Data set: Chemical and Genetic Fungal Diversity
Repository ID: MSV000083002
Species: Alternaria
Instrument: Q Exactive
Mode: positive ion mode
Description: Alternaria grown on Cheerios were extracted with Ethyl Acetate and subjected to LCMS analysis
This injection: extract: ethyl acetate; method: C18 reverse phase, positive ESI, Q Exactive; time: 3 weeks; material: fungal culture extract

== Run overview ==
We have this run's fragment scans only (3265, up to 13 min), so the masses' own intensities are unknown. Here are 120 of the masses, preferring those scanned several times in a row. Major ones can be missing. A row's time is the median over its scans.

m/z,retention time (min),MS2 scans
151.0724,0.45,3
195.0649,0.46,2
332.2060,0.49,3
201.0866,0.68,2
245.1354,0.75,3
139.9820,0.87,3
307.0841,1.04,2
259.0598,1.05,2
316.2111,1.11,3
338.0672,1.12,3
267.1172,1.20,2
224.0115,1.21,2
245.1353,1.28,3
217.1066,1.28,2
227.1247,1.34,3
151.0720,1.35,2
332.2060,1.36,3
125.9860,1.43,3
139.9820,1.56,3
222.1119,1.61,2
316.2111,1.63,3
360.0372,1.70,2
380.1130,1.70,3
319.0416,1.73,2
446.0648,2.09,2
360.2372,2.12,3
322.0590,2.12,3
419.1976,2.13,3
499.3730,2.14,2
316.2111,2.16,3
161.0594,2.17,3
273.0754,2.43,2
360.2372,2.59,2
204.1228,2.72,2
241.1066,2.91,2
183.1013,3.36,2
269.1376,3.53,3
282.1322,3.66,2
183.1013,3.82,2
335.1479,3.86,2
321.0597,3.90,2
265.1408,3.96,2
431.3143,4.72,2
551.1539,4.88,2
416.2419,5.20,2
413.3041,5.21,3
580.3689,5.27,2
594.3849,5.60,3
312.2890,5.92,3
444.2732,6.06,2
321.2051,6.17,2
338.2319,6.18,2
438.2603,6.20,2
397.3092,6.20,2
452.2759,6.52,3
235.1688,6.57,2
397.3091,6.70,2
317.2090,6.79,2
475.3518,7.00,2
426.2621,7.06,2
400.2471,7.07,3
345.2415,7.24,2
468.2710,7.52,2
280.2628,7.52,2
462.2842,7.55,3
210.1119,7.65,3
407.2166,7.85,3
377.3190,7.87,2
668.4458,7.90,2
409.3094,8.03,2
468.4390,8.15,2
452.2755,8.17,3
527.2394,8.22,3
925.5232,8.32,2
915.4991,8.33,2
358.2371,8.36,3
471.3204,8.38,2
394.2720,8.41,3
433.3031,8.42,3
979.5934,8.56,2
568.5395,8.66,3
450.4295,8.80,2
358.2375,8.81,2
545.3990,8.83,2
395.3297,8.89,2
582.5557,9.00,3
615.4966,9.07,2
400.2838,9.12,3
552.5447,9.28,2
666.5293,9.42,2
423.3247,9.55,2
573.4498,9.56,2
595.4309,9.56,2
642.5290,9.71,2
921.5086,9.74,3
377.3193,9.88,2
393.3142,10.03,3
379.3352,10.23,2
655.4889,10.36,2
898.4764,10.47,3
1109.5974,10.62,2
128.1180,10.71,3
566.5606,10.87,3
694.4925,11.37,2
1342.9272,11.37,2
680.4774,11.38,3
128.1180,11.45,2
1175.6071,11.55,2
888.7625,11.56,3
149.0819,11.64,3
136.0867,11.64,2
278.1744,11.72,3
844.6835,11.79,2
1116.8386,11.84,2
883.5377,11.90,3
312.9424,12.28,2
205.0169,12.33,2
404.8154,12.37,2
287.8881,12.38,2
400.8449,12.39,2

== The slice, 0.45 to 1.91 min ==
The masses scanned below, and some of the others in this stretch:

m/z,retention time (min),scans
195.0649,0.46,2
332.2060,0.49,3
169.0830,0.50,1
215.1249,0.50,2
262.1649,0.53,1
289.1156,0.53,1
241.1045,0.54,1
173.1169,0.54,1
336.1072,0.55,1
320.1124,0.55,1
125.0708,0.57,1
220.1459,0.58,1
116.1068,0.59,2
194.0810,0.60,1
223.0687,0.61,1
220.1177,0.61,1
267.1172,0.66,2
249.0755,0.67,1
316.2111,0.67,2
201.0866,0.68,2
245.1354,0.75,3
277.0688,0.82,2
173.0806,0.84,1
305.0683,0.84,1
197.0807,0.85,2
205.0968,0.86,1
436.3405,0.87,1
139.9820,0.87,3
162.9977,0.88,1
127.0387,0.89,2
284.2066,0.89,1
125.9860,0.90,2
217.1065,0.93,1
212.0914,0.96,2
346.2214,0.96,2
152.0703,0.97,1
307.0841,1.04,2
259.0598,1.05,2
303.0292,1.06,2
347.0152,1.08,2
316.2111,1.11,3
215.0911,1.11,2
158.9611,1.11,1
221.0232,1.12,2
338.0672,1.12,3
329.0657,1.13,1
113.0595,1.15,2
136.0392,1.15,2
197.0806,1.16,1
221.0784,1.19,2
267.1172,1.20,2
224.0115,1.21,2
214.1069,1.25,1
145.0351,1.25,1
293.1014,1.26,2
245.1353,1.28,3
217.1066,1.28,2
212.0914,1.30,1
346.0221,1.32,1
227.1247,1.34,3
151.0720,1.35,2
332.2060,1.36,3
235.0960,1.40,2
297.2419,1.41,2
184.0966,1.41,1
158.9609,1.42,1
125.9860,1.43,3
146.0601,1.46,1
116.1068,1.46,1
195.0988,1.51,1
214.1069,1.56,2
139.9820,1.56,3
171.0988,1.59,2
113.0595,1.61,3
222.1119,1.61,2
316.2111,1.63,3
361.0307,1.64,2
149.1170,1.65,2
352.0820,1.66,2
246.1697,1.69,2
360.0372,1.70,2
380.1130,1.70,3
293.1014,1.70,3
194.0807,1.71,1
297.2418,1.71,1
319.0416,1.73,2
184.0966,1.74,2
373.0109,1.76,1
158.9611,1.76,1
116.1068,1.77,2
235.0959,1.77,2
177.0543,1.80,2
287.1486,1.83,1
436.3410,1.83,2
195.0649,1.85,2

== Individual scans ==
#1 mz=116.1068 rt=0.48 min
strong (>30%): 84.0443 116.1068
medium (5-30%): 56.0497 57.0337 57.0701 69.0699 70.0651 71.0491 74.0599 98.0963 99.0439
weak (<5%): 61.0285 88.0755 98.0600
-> Composition C6H14NO+; not identified further. Confidence 1.00.
Peak formulas, by exact mass: 116.1068 precursor; 98.0963 C6H12N+ (loss of H2O); 88.0755 C4H10NO+ (loss of C2H4); 74.0599 C3H8NO+ (loss of C3H6); 71.0491 C4H7O+ (loss of C2H7N); 70.0651 C4H8N+ (loss of C2H6O); 69.0699 C5H9+ (loss of CH5NO); 57.0701 C4H9+ (loss of C2H5NO); 57.0337 C3H5O+ (loss of C3H9N); 56.0497 C3H6N+ (loss of C3H8O)

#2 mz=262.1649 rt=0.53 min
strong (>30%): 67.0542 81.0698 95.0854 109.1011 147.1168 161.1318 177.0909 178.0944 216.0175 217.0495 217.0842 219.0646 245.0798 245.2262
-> Ion formula probably C12H24NO5+. This scan alone may not settle the call. Confidence 0.71.
Peak formulas, by exact mass: 177.0909 C11H13O2+; 147.1168 C11H15+; 109.1011 C8H13+ (loss of C4H11NO5); 95.0854 C7H11+ (loss of C5H13NO5); 81.0698 C6H9+ (loss of C6H15NO5); 67.0542 C5H7+ (loss of C7H17NO5)

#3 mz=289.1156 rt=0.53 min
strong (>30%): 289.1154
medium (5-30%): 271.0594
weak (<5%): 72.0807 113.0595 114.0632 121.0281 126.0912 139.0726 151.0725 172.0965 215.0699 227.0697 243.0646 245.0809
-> Fragments with one fitting formula: 172.0965 C8H14NO3+, 126.0912 C7H12NO+, 113.0595 C6H9O2+, 72.0807 C4H10N+.

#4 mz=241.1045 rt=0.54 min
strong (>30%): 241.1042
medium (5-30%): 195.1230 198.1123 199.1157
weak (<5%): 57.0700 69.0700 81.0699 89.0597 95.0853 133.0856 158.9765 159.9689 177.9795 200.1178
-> Fragments with one fitting formula: 133.0856 C6H13O3+, 95.0853 C7H11+, 89.0597 C4H9O2+, 81.0699 C6H9+, 69.0700 C5H9+, 57.0700 C4H9+. Commonly read as 89.0597 (polyethylene glycol unit), though other structures fit.

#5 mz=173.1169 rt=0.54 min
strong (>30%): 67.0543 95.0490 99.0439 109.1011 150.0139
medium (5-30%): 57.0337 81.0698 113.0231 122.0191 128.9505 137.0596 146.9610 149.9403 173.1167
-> Losses from the precursor: CH2O2 + H2O to 109.1011. Fragments with one fitting formula: 109.1011 C8H13+, 99.0439 C5H7O2+, 81.0698 C6H9+, 67.0543 C5H7+, 57.0337 C3H5O+.

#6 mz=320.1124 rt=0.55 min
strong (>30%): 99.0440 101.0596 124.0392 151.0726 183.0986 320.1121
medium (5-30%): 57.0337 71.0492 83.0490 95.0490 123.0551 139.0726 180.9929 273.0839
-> Composition C16H18NO6+; not identified further. This scan alone may not settle the call.

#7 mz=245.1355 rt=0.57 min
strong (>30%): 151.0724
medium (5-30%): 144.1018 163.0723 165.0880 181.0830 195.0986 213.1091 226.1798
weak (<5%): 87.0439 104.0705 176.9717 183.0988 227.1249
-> Ion formula probably C8H17N6O3+. This scan alone may not settle the call. Confidence 0.67.
Candidates for C8H16N6O3 [M+H]+, with the chance of each: COCNc1nc(NCO)nc(NCOC)n1 25%; COCN(COC)c1nc(N)nc(NCO)n1 11%; something else 64%
Peak formulas, by exact mass: 213.1091 C7H13N6O2+ (loss of CH4O); 195.0986 C7H11N6O+; 183.0988 C6H11N6O+ (loss of C2H6O2); 181.0830 C6H9N6O+; 165.0880 C6H9N6+; 163.0723 C6H7N6+; 104.0705 C4H10NO2+ (loss of C4H7N5O)

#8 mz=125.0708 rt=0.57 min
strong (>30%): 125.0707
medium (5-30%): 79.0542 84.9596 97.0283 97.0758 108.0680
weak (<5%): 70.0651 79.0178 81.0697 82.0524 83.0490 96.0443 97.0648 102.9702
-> Likely formula C6H8N2O ([M+H]+, ion C6H9N2O+). Confidence 0.81.
Peak formulas, by exact mass: 125.0707 precursor; 108.0680 C6H8N2+•; 97.0758 C5H9N2+ (loss of CO); 96.0443 C5H6NO+ (loss of CH3N); 83.0490 C5H7O+ (loss of CH2N2); 79.0178 C5H3O+ (loss of CH6N2); 70.0651 C4H8N+ (loss of C2HNO)

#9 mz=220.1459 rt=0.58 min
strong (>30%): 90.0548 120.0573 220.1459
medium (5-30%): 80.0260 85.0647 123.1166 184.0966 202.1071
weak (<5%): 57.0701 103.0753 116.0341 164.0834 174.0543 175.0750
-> Likely formula C11H22ClNO ([M+H]+, ion C11H23ClNO+). Confidence 0.76.
Candidates for C11H22ClNO [M+H]+, with the chance of each: CC1(C)CC(O)CC(C)(C)N1CCCl (in silico) 18%; something else 82%
Peak formulas, by exact mass: 220.1459 precursor; 164.0834 C7H15ClNO+ (loss of C4H8); 123.1166 C9H15+; 120.0573 C5H11ClN+ (loss of C6H12O); 85.0647 C5H9O+ (loss of C6H14ClN); 80.0260 C2H7ClN+ (loss of C9H16O); 57.0701 C4H9+ (loss of C7H14ClNO)

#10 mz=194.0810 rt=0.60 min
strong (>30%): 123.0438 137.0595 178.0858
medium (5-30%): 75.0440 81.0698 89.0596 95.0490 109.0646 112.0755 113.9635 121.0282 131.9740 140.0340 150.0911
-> Composition C10H12NO3+; not identified further. This scan alone may not settle the call. Confidence 0.92.
Peak formulas, by exact mass: 150.0911 C9H12NO+ (loss of CO2); 140.0340 C6H6NO3+ (loss of C4H6); 137.0595 C8H9O2+ (loss of C2H3NO); 123.0438 C7H7O2+ (loss of C3H5NO); 121.0282 C7H5O2+ (loss of C3H7NO); 112.0755 C6H10NO+ (loss of C4H2O2); 109.0646 C7H9O+ (loss of C3H3NO2); 95.0490 C6H7O+ (loss of C4H5NO2); 89.0596 C4H9O2+ (loss of C6H3NO); 81.0698 C6H9+ (loss of C4H3NO3); 75.0440 C3H7O2+ (loss of C7H5NO)

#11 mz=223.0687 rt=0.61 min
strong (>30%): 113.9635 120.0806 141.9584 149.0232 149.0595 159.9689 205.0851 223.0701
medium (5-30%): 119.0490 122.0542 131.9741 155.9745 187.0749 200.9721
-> Not annotated.

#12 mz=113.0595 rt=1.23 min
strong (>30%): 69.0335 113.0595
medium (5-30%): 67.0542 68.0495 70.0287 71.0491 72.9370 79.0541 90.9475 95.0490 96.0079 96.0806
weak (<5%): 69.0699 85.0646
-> Composition C6H9O2+; not identified further. Confidence 1.00.
Candidates for C6H10O3 [M+H-H2O]+, with the chance of each: (Hydroxyethyl)methacrylate, C=C(C)C(=O)OCCO 14%; something else 86%
Peak formulas, by exact mass: 113.0595 precursor; 95.0490 C6H7O+ (loss of H2O); 85.0646 C5H9O+ (loss of CO); 71.0491 C4H7O+ (loss of C2H2O); 69.0699 C5H9+ (loss of CO2); 69.0335 C4H5O+ (loss of C2H4O); 67.0542 C5H7+ (loss of CH2O2)

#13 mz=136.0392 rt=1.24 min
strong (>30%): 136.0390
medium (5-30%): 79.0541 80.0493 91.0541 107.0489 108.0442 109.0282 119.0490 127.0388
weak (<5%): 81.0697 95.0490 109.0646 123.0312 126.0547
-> Composition C7H6NO2+; not identified further. Confidence 0.99.
Candidates for C7H7NO3 [M+H-H2O]+, with the chance of each: 5-Aminosalicylic acid, Nc1ccc(O)c(C(=O)O)c1 36%; 3-Hydroxyanthranilic acid, Nc1c(O)cccc1C(=O)O 12%; 2-Amino-5-hydroxybenzoic acid, Nc1ccc(O)cc1C(=O)O 6%; 3-amino-4-hydroxybenzoic acid, Nc1cc(C(=O)O)ccc1O 4%; 3-aminosalicylic acid, Nc1cccc(C(=O)O)c1O 4%; something else 38%
Peak formulas, by exact mass: 136.0390 precursor; 109.0282 C6H5O2+ (loss of HCN); 108.0442 C6H6NO+ (loss of CO); 80.0493 C5H6N+ (loss of C2O2)

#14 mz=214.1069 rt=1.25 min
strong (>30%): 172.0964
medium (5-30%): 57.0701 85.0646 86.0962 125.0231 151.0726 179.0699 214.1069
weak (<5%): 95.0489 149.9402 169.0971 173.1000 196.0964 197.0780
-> Composition C10H16NO4+; not identified further. Confidence 1.00.
Peak formulas, by exact mass: 214.1069 precursor; 196.0964 C10H14NO3+ (loss of H2O); 179.0699 C10H11O3+ (loss of H2O + NH3); 172.0964 C8H14NO3+ (loss of C2H2O); 125.0231 C6H5O3+ (loss of C4H11NO); 95.0489 C6H7O+ (loss of C4H9NO3); 86.0962 C5H12N+ (loss of C5H4O4); 85.0646 C5H9O+ (loss of C5H7NO3); 57.0701 C4H9+ (loss of C6H7NO4)

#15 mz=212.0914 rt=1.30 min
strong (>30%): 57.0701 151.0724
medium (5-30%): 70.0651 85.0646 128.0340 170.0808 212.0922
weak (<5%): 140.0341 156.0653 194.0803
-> Composition C10H14NO4+; not identified further. Confidence 1.00.
Peak formulas, by exact mass: 212.0922 precursor; 170.0808 C8H12NO3+ (loss of C2H2O); 156.0653 C7H10NO3+ (loss of C3H4O); 128.0340 C5H6NO3+ (loss of C5H8O); 85.0646 C5H9O+ (loss of C5H5NO3); 70.0651 C4H8N+ (loss of C6H6O4); 57.0701 C4H9+ (loss of C6H5NO4)

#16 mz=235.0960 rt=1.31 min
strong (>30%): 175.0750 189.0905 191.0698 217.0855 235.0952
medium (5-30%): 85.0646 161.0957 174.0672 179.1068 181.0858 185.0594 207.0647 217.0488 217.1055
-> Likely formula C13H14O4 ([M+H]+, ion C13H15O4+). Confidence 0.81.
Peak formulas, by exact mass: 235.0952 precursor; 217.0855 C13H13O3+ (loss of H2O); 207.0647 C11H11O4+ (loss of C2H4); 191.0698 C11H11O3+ (loss of C2H4O); 189.0905 C12H13O2+ (loss of CH2O2); 185.0594 C12H9O2+; 181.0858 C10H13O3+ (loss of C3H2O); 179.1068 C11H15O2+ (loss of C2O2); 175.0750 C11H11O2+ (loss of C2H4O2); 174.0672 C11H10O2+•; 161.0957 C11H13O+ (loss of C2H2O3); 85.0646 C5H9O+ (loss of C8H6O3)

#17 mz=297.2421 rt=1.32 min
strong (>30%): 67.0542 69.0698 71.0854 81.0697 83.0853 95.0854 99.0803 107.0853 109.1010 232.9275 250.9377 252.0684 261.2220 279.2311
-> Composition C18H33O3+; not identified further. Confidence 1.00.
Peak formulas, by exact mass: 279.2311 C18H31O2+ (loss of H2O); 109.1010 C8H13+ (loss of C10H20O3); 107.0853 C8H11+ (loss of C10H22O3); 99.0803 C6H11O+ (loss of C12H22O2); 95.0854 C7H11+; 83.0853 C6H11+; 81.0697 C6H9+; 71.0854 C5H11+; 69.0698 C5H9+; 67.0542 C5H7+

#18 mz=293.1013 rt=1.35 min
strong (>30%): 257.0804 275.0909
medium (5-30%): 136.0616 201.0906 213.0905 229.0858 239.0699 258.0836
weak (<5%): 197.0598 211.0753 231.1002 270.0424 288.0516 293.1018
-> Level 3: C15H16O6 | [M+H]+ | Altenuene or isomer | COc1cc(O)c2c(c1)C1=CC(O)C(O)CC1(C)OC2=O. Belongs to Benzopyrans.
Peak formulas, by exact mass: 293.1018 precursor; 275.0909 C15H15O5+ (loss of H2O); 257.0804 C15H13O4+ (loss of 2 H2O); 239.0699 C15H11O3+ (loss of 3 H2O); 231.1002 C14H15O3+ (loss of CH2O3); 229.0858 C14H13O3+ (loss of CH2O2 + H2O); 213.0905 C14H13O2+ (loss of CH4O4); 211.0753 C14H11O2+; 201.0906 C13H13O2+ (loss of C2H4O4); 197.0598 C13H9O2+

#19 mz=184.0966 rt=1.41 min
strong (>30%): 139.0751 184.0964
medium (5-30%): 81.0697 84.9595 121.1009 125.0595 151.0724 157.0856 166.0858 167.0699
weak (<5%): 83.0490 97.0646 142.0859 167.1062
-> Composition C9H14NO3+; not identified further. Confidence 1.00.
Peak formulas, by exact mass: 184.0964 precursor; 167.0699 C9H11O3+ (loss of NH3); 166.0858 C9H12NO2+ (loss of H2O); 157.0856 C8H13O3+ (loss of HCN); 142.0859 C7H12NO2+ (loss of C2H2O); 139.0751 C8H11O2+ (loss of CH3NO); 125.0595 C7H9O2+ (loss of C2H5NO); 97.0646 C6H9O+ (loss of C3H5NO2); 83.0490 C5H7O+ (loss of C4H7NO2); 81.0697 C6H9+ (loss of C3H5NO3)

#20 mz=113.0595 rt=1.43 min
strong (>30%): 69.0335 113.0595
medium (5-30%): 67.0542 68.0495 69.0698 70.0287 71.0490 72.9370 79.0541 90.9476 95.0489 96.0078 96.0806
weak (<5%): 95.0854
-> Composition C6H9O2+; not identified further. Confidence 1.00.
Candidates for C6H10O3 [M+H-H2O]+, with the chance of each: (Hydroxyethyl)methacrylate, C=C(C)C(=O)OCCO 14%; something else 86%
Peak formulas, by exact mass: 113.0595 precursor; 95.0489 C6H7O+ (loss of H2O); 71.0490 C4H7O+ (loss of C2H2O); 69.0698 C5H9+ (loss of CO2); 69.0335 C4H5O+ (loss of C2H4O); 67.0542 C5H7+ (loss of CH2O2)

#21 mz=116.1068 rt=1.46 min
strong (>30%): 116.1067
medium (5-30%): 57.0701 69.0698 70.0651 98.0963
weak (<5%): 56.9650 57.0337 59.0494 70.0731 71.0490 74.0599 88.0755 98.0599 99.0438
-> Composition C6H14NO+; not identified further. Confidence 1.00.
Peak formulas, by exact mass: 116.1067 precursor; 98.0963 C6H12N+ (loss of H2O); 88.0755 C4H10NO+ (loss of C2H4); 74.0599 C3H8NO+ (loss of C3H6); 71.0490 C4H7O+ (loss of C2H7N); 70.0651 C4H8N+ (loss of C2H6O); 69.0698 C5H9+ (loss of CH5NO); 59.0494 C3H7O+ (loss of C3H7N); 57.0701 C4H9+ (loss of C2H5NO); 57.0337 C3H5O+ (loss of C3H9N)

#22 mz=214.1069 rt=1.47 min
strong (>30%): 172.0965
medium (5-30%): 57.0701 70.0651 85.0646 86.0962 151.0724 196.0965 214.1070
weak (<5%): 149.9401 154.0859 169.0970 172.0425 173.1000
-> Composition C10H16NO4+; not identified further. Confidence 1.00.
Peak formulas, by exact mass: 214.1070 precursor; 196.0965 C10H14NO3+ (loss of H2O); 172.0965 C8H14NO3+ (loss of C2H2O); 86.0962 C5H12N+ (loss of C5H4O4); 85.0646 C5H9O+ (loss of C5H7NO3); 70.0651 C4H8N+ (loss of C6H8O4); 57.0701 C4H9+ (loss of C6H7NO4)

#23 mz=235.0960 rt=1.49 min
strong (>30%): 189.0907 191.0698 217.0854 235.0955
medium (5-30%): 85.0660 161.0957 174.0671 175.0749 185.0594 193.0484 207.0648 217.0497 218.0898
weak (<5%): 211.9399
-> Likely formula C13H14O4 ([M+H]+, ion C13H15O4+). Confidence 0.82.
Peak formulas, by exact mass: 235.0955 precursor; 217.0854 C13H13O3+ (loss of H2O); 207.0648 C11H11O4+ (loss of C2H4); 193.0484 C10H9O4+ (loss of C3H6); 191.0698 C11H11O3+ (loss of C2H4O); 189.0907 C12H13O2+ (loss of CH2O2); 185.0594 C12H9O2+; 175.0749 C11H11O2+ (loss of C2H4O2); 161.0957 C11H13O+ (loss of C2H2O3)

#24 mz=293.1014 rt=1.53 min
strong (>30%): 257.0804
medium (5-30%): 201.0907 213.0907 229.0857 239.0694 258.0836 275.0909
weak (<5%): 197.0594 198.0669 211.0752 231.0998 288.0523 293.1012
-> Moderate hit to Altenuene, COc1cc(O)c2c(c1)C1=CC(O)C(O)CC1(C)OC2=O; C15H16O6 as [M+H]+. The formula is firmer than the structure. (Benzopyrans).
Peak formulas, by exact mass: 293.1012 precursor; 275.0909 C15H15O5+ (loss of H2O); 257.0804 C15H13O4+ (loss of 2 H2O); 239.0694 C15H11O3+ (loss of 3 H2O); 229.0857 C14H13O3+ (loss of CH2O2 + H2O); 213.0907 C14H13O2+ (loss of CH4O4); 211.0752 C14H11O2+; 201.0907 C13H13O2+ (loss of C2H4O4); 197.0594 C13H9O2+

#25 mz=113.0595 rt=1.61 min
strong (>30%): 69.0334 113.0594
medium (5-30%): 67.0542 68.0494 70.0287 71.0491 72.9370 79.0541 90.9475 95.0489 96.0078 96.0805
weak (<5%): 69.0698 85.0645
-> Composition C6H9O2+; not identified further. Confidence 1.00.
Candidates for C6H10O3 [M+H-H2O]+, with the chance of each: (Hydroxyethyl)methacrylate, C=C(C)C(=O)OCCO 14%; something else 86%
Peak formulas, by exact mass: 113.0594 precursor; 95.0489 C6H7O+ (loss of H2O); 85.0645 C5H9O+ (loss of CO); 71.0491 C4H7O+ (loss of C2H2O); 69.0698 C5H9+ (loss of CO2); 69.0334 C4H5O+ (loss of C2H4O); 67.0542 C5H7+ (loss of CH2O2)

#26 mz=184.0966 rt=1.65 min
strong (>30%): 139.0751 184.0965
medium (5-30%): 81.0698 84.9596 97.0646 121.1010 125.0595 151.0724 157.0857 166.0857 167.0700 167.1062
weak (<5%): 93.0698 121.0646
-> Likely formula C9H13NO3 ([M+H]+, ion C9H14NO3+). Confidence 0.91.
Candidates for C9H13NO3 [M+H]+, with the chance of each: 3-Aipta, CC(=O)C1=C(O)C(C(C)C)NC1=O 20%; something else 80%
Peak formulas, by exact mass: 184.0965 precursor; 167.0700 C9H11O3+ (loss of NH3); 166.0857 C9H12NO2+ (loss of H2O); 157.0857 C8H13O3+ (loss of HCN); 139.0751 C8H11O2+ (loss of CH3NO); 125.0595 C7H9O2+ (loss of C2H5NO); 121.0646 C8H9O+ (loss of CH5NO2); 97.0646 C6H9O+ (loss of C3H5NO2); 93.0698 C7H9+ (loss of C2H5NO3); 81.0698 C6H9+ (loss of C3H5NO3)

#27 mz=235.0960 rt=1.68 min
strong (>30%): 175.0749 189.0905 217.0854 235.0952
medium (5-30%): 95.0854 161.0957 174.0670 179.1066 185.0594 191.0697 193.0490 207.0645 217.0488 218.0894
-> Likely formula C13H14O4 ([M+H]+, ion C13H15O4+). Confidence 0.82.
Peak formulas, by exact mass: 235.0952 precursor; 217.0854 C13H13O3+ (loss of H2O); 207.0645 C11H11O4+ (loss of C2H4); 193.0490 C10H9O4+ (loss of C3H6); 191.0697 C11H11O3+ (loss of C2H4O); 189.0905 C12H13O2+ (loss of CH2O2); 185.0594 C12H9O2+; 179.1066 C11H15O2+ (loss of C2O2); 175.0749 C11H11O2+ (loss of C2H4O2); 161.0957 C11H13O+ (loss of C2H2O3); 95.0854 C7H11+ (loss of C6H4O4)

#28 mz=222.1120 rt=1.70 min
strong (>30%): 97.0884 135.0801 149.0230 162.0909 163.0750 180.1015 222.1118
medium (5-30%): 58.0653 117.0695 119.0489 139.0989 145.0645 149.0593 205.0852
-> Composition C12H16NO3+; not identified further. Confidence 0.98.
Peak formulas, by exact mass: 222.1118 precursor; 205.0852 C12H13O3+ (loss of NH3); 180.1015 C10H14NO2+ (loss of C2H2O); 163.0750 C10H11O2+ (loss of C2H5NO); 162.0909 C10H12NO+ (loss of C2H4O2); 149.0593 C9H9O2+ (loss of C3H7NO); 149.0230 C8H5O3+ (loss of C4H11N); 145.0645 C10H9O+ (loss of C2H7NO2); 135.0801 C9H11O+ (loss of C3H5NO2); 119.0489 C8H7O+ (loss of C4H9NO2); 117.0695 C9H9+ (loss of C3H7NO3); 58.0653 C3H8N+ (loss of C9H8O3)

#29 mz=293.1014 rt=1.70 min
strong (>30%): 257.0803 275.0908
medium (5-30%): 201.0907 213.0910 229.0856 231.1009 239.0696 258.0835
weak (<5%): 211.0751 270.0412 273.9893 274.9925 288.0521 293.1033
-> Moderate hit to Altenuene, COc1cc(O)c2c(c1)C1=CC(O)C(O)CC1(C)OC2=O; C15H16O6 as [M+H]+. The formula is firmer than the structure. (Organoheterocyclic compounds / Benzopyrans).
Peak formulas, by exact mass: 293.1033 precursor; 275.0908 C15H15O5+ (loss of H2O); 257.0803 C15H13O4+ (loss of 2 H2O); 239.0696 C15H11O3+ (loss of 3 H2O); 231.1009 C14H15O3+ (loss of CH2O3); 229.0856 C14H13O3+ (loss of CH2O2 + H2O); 213.0910 C14H13O2+ (loss of CH4O4); 211.0751 C14H11O2+; 201.0907 C13H13O2+ (loss of C2H4O4)

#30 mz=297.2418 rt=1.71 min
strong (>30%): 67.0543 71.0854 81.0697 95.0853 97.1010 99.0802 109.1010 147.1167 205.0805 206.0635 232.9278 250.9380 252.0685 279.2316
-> Composition C18H33O3+; not identified further. Confidence 1.00.
Peak formulas, by exact mass: 279.2316 C18H31O2+ (loss of H2O); 147.1167 C11H15+; 109.1010 C8H13+ (loss of C10H20O3); 99.0802 C6H11O+ (loss of C12H22O2); 97.1010 C7H13+; 95.0853 C7H11+; 81.0697 C6H9+; 71.0854 C5H11+; 67.0543 C5H7+

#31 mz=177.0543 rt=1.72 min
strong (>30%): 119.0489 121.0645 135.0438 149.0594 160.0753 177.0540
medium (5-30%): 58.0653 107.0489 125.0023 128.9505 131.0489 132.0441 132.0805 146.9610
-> Composition C10H9O3+; not identified further. Confidence 0.99.
Peak formulas, by exact mass: 177.0540 precursor; 149.0594 C9H9O2+ (loss of CO); 135.0438 C8H7O2+ (loss of C2H2O); 131.0489 C9H7O+ (loss of CH2O2); 121.0645 C8H9O+ (loss of C2O2); 119.0489 C8H7O+ (loss of C2H2O2); 107.0489 C7H7O+ (loss of C3H2O2)

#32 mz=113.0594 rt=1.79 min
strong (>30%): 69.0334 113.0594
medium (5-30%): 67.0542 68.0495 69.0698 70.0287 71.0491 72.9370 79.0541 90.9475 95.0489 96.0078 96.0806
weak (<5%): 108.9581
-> Composition C6H9O2+; not identified further. Confidence 1.00.
Candidates for C6H10O3 [M+H-H2O]+, with the chance of each: (Hydroxyethyl)methacrylate, C=C(C)C(=O)OCCO 14%; something else 86%
Peak formulas, by exact mass: 113.0594 precursor; 95.0489 C6H7O+ (loss of H2O); 71.0491 C4H7O+ (loss of C2H2O); 69.0698 C5H9+ (loss of CO2); 69.0334 C4H5O+ (loss of C2H4O); 67.0542 C5H7+ (loss of CH2O2)

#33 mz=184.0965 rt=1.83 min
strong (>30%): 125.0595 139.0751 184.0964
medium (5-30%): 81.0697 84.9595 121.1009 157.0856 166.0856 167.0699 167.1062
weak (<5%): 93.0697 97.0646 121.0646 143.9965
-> Likely formula C9H13NO3 ([M+H]+, ion C9H14NO3+). Confidence 0.91.
Candidates for C9H13NO3 [M+H]+, with the chance of each: 3-Aipta, CC(=O)C1=C(O)C(C(C)C)NC1=O 20%; something else 80%
Peak formulas, by exact mass: 184.0964 precursor; 167.0699 C9H11O3+ (loss of NH3); 166.0856 C9H12NO2+ (loss of H2O); 157.0856 C8H13O3+ (loss of HCN); 139.0751 C8H11O2+ (loss of CH3NO); 125.0595 C7H9O2+ (loss of C2H5NO); 121.0646 C8H9O+ (loss of CH5NO2); 97.0646 C6H9O+ (loss of C3H5NO2); 93.0697 C7H9+ (loss of C2H5NO3); 81.0697 C6H9+ (loss of C3H5NO3)

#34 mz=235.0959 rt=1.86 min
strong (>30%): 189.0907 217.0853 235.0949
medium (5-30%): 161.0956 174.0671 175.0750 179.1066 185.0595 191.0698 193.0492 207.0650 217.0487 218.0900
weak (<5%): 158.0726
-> Likely formula C13H14O4 ([M+H]+, ion C13H15O4+). Confidence 0.83.
Peak formulas, by exact mass: 235.0949 precursor; 217.0853 C13H13O3+ (loss of H2O); 207.0650 C11H11O4+ (loss of C2H4); 193.0492 C10H9O4+ (loss of C3H6); 191.0698 C11H11O3+ (loss of C2H4O); 189.0907 C12H13O2+ (loss of CH2O2); 185.0595 C12H9O2+; 179.1066 C11H15O2+ (loss of C2O2); 175.0750 C11H11O2+ (loss of C2H4O2); 174.0671 C11H10O2+•; 161.0956 C11H13O+ (loss of C2H2O3)

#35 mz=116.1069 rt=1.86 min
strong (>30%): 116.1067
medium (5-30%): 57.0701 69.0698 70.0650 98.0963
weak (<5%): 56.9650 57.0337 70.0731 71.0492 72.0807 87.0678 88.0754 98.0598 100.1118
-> Composition C6H14NO+; not identified further. Confidence 1.00.
Peak formulas, by exact mass: 116.1067 precursor; 98.0963 C6H12N+ (loss of H2O); 88.0754 C4H10NO+ (loss of C2H4); 72.0807 C4H10N+ (loss of C2H4O); 71.0492 C4H7O+ (loss of C2H7N); 70.0650 C4H8N+ (loss of C2H6O); 69.0698 C5H9+ (loss of CH5NO); 57.0701 C4H9+ (loss of C2H5NO); 57.0337 C3H5O+ (loss of C3H9N)

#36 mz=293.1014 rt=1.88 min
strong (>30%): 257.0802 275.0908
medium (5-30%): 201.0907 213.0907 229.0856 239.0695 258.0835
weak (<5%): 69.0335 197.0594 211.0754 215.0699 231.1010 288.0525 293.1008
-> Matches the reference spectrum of Altenuene. Formula C15H16O6, ion [M+H]+, structure COc1cc(O)c2c(c1)C1=CC(O)C(O)CC1(C)OC2=O. (Organoheterocyclic compounds / Benzopyrans).
Peak formulas, by exact mass: 293.1008 precursor; 275.0908 C15H15O5+ (loss of H2O); 257.0802 C15H13O4+ (loss of 2 H2O); 239.0695 C15H11O3+ (loss of 3 H2O); 231.1010 C14H15O3+ (loss of CH2O3); 229.0856 C14H13O3+ (loss of CH2O2 + H2O); 215.0699 C13H11O3+ (loss of C2H6O3); 213.0907 C14H13O2+ (loss of CH4O4); 211.0754 C14H11O2+; 201.0907 C13H13O2+ (loss of C2H4O4); 197.0594 C13H9O2+; 69.0335 C4H5O+

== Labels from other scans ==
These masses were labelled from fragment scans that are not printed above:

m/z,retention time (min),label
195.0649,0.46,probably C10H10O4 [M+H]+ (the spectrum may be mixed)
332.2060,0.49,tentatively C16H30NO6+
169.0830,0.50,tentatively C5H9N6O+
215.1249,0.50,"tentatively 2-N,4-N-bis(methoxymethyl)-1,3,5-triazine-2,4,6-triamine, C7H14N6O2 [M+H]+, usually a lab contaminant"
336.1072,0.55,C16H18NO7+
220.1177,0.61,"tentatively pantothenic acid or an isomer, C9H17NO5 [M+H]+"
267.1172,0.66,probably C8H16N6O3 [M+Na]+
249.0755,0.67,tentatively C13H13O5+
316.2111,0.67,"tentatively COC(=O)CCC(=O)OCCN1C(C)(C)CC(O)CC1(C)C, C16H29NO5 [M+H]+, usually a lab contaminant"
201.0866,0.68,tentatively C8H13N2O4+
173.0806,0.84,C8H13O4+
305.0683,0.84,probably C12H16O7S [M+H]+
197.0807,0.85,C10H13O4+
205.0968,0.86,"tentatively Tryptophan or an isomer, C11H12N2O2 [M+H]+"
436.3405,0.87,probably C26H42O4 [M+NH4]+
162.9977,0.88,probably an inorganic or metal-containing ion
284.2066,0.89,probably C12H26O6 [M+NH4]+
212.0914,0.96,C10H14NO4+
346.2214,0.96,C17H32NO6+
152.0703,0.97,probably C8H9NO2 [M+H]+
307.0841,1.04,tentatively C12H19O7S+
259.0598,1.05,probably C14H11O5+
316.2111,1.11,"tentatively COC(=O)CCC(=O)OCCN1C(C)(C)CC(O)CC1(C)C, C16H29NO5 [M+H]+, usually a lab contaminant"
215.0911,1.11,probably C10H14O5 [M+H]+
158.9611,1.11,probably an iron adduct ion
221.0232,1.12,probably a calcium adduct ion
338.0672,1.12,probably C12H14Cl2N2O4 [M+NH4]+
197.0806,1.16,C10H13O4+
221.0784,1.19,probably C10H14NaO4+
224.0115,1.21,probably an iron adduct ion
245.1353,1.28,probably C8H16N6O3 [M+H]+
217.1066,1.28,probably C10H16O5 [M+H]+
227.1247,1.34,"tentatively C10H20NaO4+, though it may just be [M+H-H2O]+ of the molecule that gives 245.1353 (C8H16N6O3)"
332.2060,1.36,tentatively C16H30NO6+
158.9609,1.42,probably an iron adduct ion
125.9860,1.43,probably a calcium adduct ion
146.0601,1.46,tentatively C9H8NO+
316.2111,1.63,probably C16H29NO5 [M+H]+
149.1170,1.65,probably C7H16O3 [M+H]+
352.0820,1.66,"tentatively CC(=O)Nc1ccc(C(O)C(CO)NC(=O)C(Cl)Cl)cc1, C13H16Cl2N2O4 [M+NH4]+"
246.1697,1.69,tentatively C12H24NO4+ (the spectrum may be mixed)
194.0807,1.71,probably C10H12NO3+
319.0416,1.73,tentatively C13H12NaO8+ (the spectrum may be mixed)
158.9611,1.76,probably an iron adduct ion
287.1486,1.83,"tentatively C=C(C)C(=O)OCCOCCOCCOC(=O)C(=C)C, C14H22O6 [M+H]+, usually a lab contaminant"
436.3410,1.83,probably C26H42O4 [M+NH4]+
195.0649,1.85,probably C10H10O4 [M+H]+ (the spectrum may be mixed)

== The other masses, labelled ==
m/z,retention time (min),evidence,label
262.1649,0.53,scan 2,tentatively C12H24NO5+
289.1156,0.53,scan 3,unlabelled
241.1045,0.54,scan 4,unlabelled
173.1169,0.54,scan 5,unlabelled
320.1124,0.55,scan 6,probably C16H18NO6+
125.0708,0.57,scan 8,probably C6H8N2O [M+H]+
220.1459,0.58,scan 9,probably C11H22ClNO [M+H]+
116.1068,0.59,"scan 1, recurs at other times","C6H14NO+ (perhaps background, or a peak's tail)"
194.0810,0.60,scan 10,probably C10H12NO3+
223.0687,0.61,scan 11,unlabelled
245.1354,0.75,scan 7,tentatively C8H17N6O3+
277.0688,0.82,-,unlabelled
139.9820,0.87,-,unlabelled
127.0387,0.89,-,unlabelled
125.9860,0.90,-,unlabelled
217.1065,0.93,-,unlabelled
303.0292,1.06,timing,probably [M+H-H2O]+ of the molecule that gives 338.0672 (C12H14Cl2N2O4)
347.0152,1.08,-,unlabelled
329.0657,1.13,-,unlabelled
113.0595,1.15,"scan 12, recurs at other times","C6H9O2+ (perhaps background, or a peak's tail)"
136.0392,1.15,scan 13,C7H6NO2+
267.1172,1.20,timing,probably [M+Na]+ of the molecule that gives 245.1353 (C8H16N6O3)
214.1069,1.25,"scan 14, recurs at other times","C10H16NO4+ (perhaps background, or a peak's tail)"
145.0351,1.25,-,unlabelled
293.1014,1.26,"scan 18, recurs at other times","tentatively Altenuene or an isomer, C15H16O6 [M+H]+ (perhaps background, or a peak's tail)"
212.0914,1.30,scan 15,C10H14NO4+
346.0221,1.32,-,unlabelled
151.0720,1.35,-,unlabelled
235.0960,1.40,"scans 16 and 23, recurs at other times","probably C13H14O4 [M+H]+ (perhaps background, or a peak's tail)"
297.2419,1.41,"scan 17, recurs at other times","C18H33O3+ (perhaps background, or a peak's tail)"
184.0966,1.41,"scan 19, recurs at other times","C9H14NO3+ (perhaps background, or a peak's tail)"
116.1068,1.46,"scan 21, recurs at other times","C6H14NO+ (perhaps background, or a peak's tail)"
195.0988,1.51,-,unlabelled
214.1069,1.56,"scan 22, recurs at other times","C10H16NO4+ (perhaps background, or a peak's tail)"
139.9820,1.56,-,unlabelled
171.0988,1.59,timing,probably [M+Na]+ of the molecule that gives 149.1170 (C7H16O3)
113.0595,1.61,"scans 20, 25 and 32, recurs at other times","C6H9O2+ (perhaps background, or a peak's tail)"
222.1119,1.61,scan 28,C12H16NO3+
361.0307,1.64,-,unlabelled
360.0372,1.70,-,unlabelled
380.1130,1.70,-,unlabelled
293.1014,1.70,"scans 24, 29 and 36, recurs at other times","putatively Altenuene, C15H16O6 [M+H]+ (perhaps background, or a peak's tail)"
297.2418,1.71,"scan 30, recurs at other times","C18H33O3+ (perhaps background, or a peak's tail)"
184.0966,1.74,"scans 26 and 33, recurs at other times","probably C9H13NO3 [M+H]+ (perhaps background, or a peak's tail)"
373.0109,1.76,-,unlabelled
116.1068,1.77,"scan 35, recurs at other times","C6H14NO+ (perhaps background, or a peak's tail)"
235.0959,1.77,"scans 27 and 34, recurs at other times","probably C13H14O4 [M+H]+ (perhaps background, or a peak's tail)"
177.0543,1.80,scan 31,C10H9O3+

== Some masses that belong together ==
- At 1.12 min, 2 masses probably come from one molecule, C12H14Cl2N2O4: 338.0672 [M+NH4]+ and 303.0292 [M+H-H2O]+.
- At 1.28 min, 2 masses probably come from one molecule, C8H16N6O3: 245.1353 [M+H]+ and 267.1172 [M+Na]+.
- At 1.65 min, 2 masses probably come from one molecule, C7H16O3: 149.1170 [M+H]+ and 171.0988 [M+Na]+.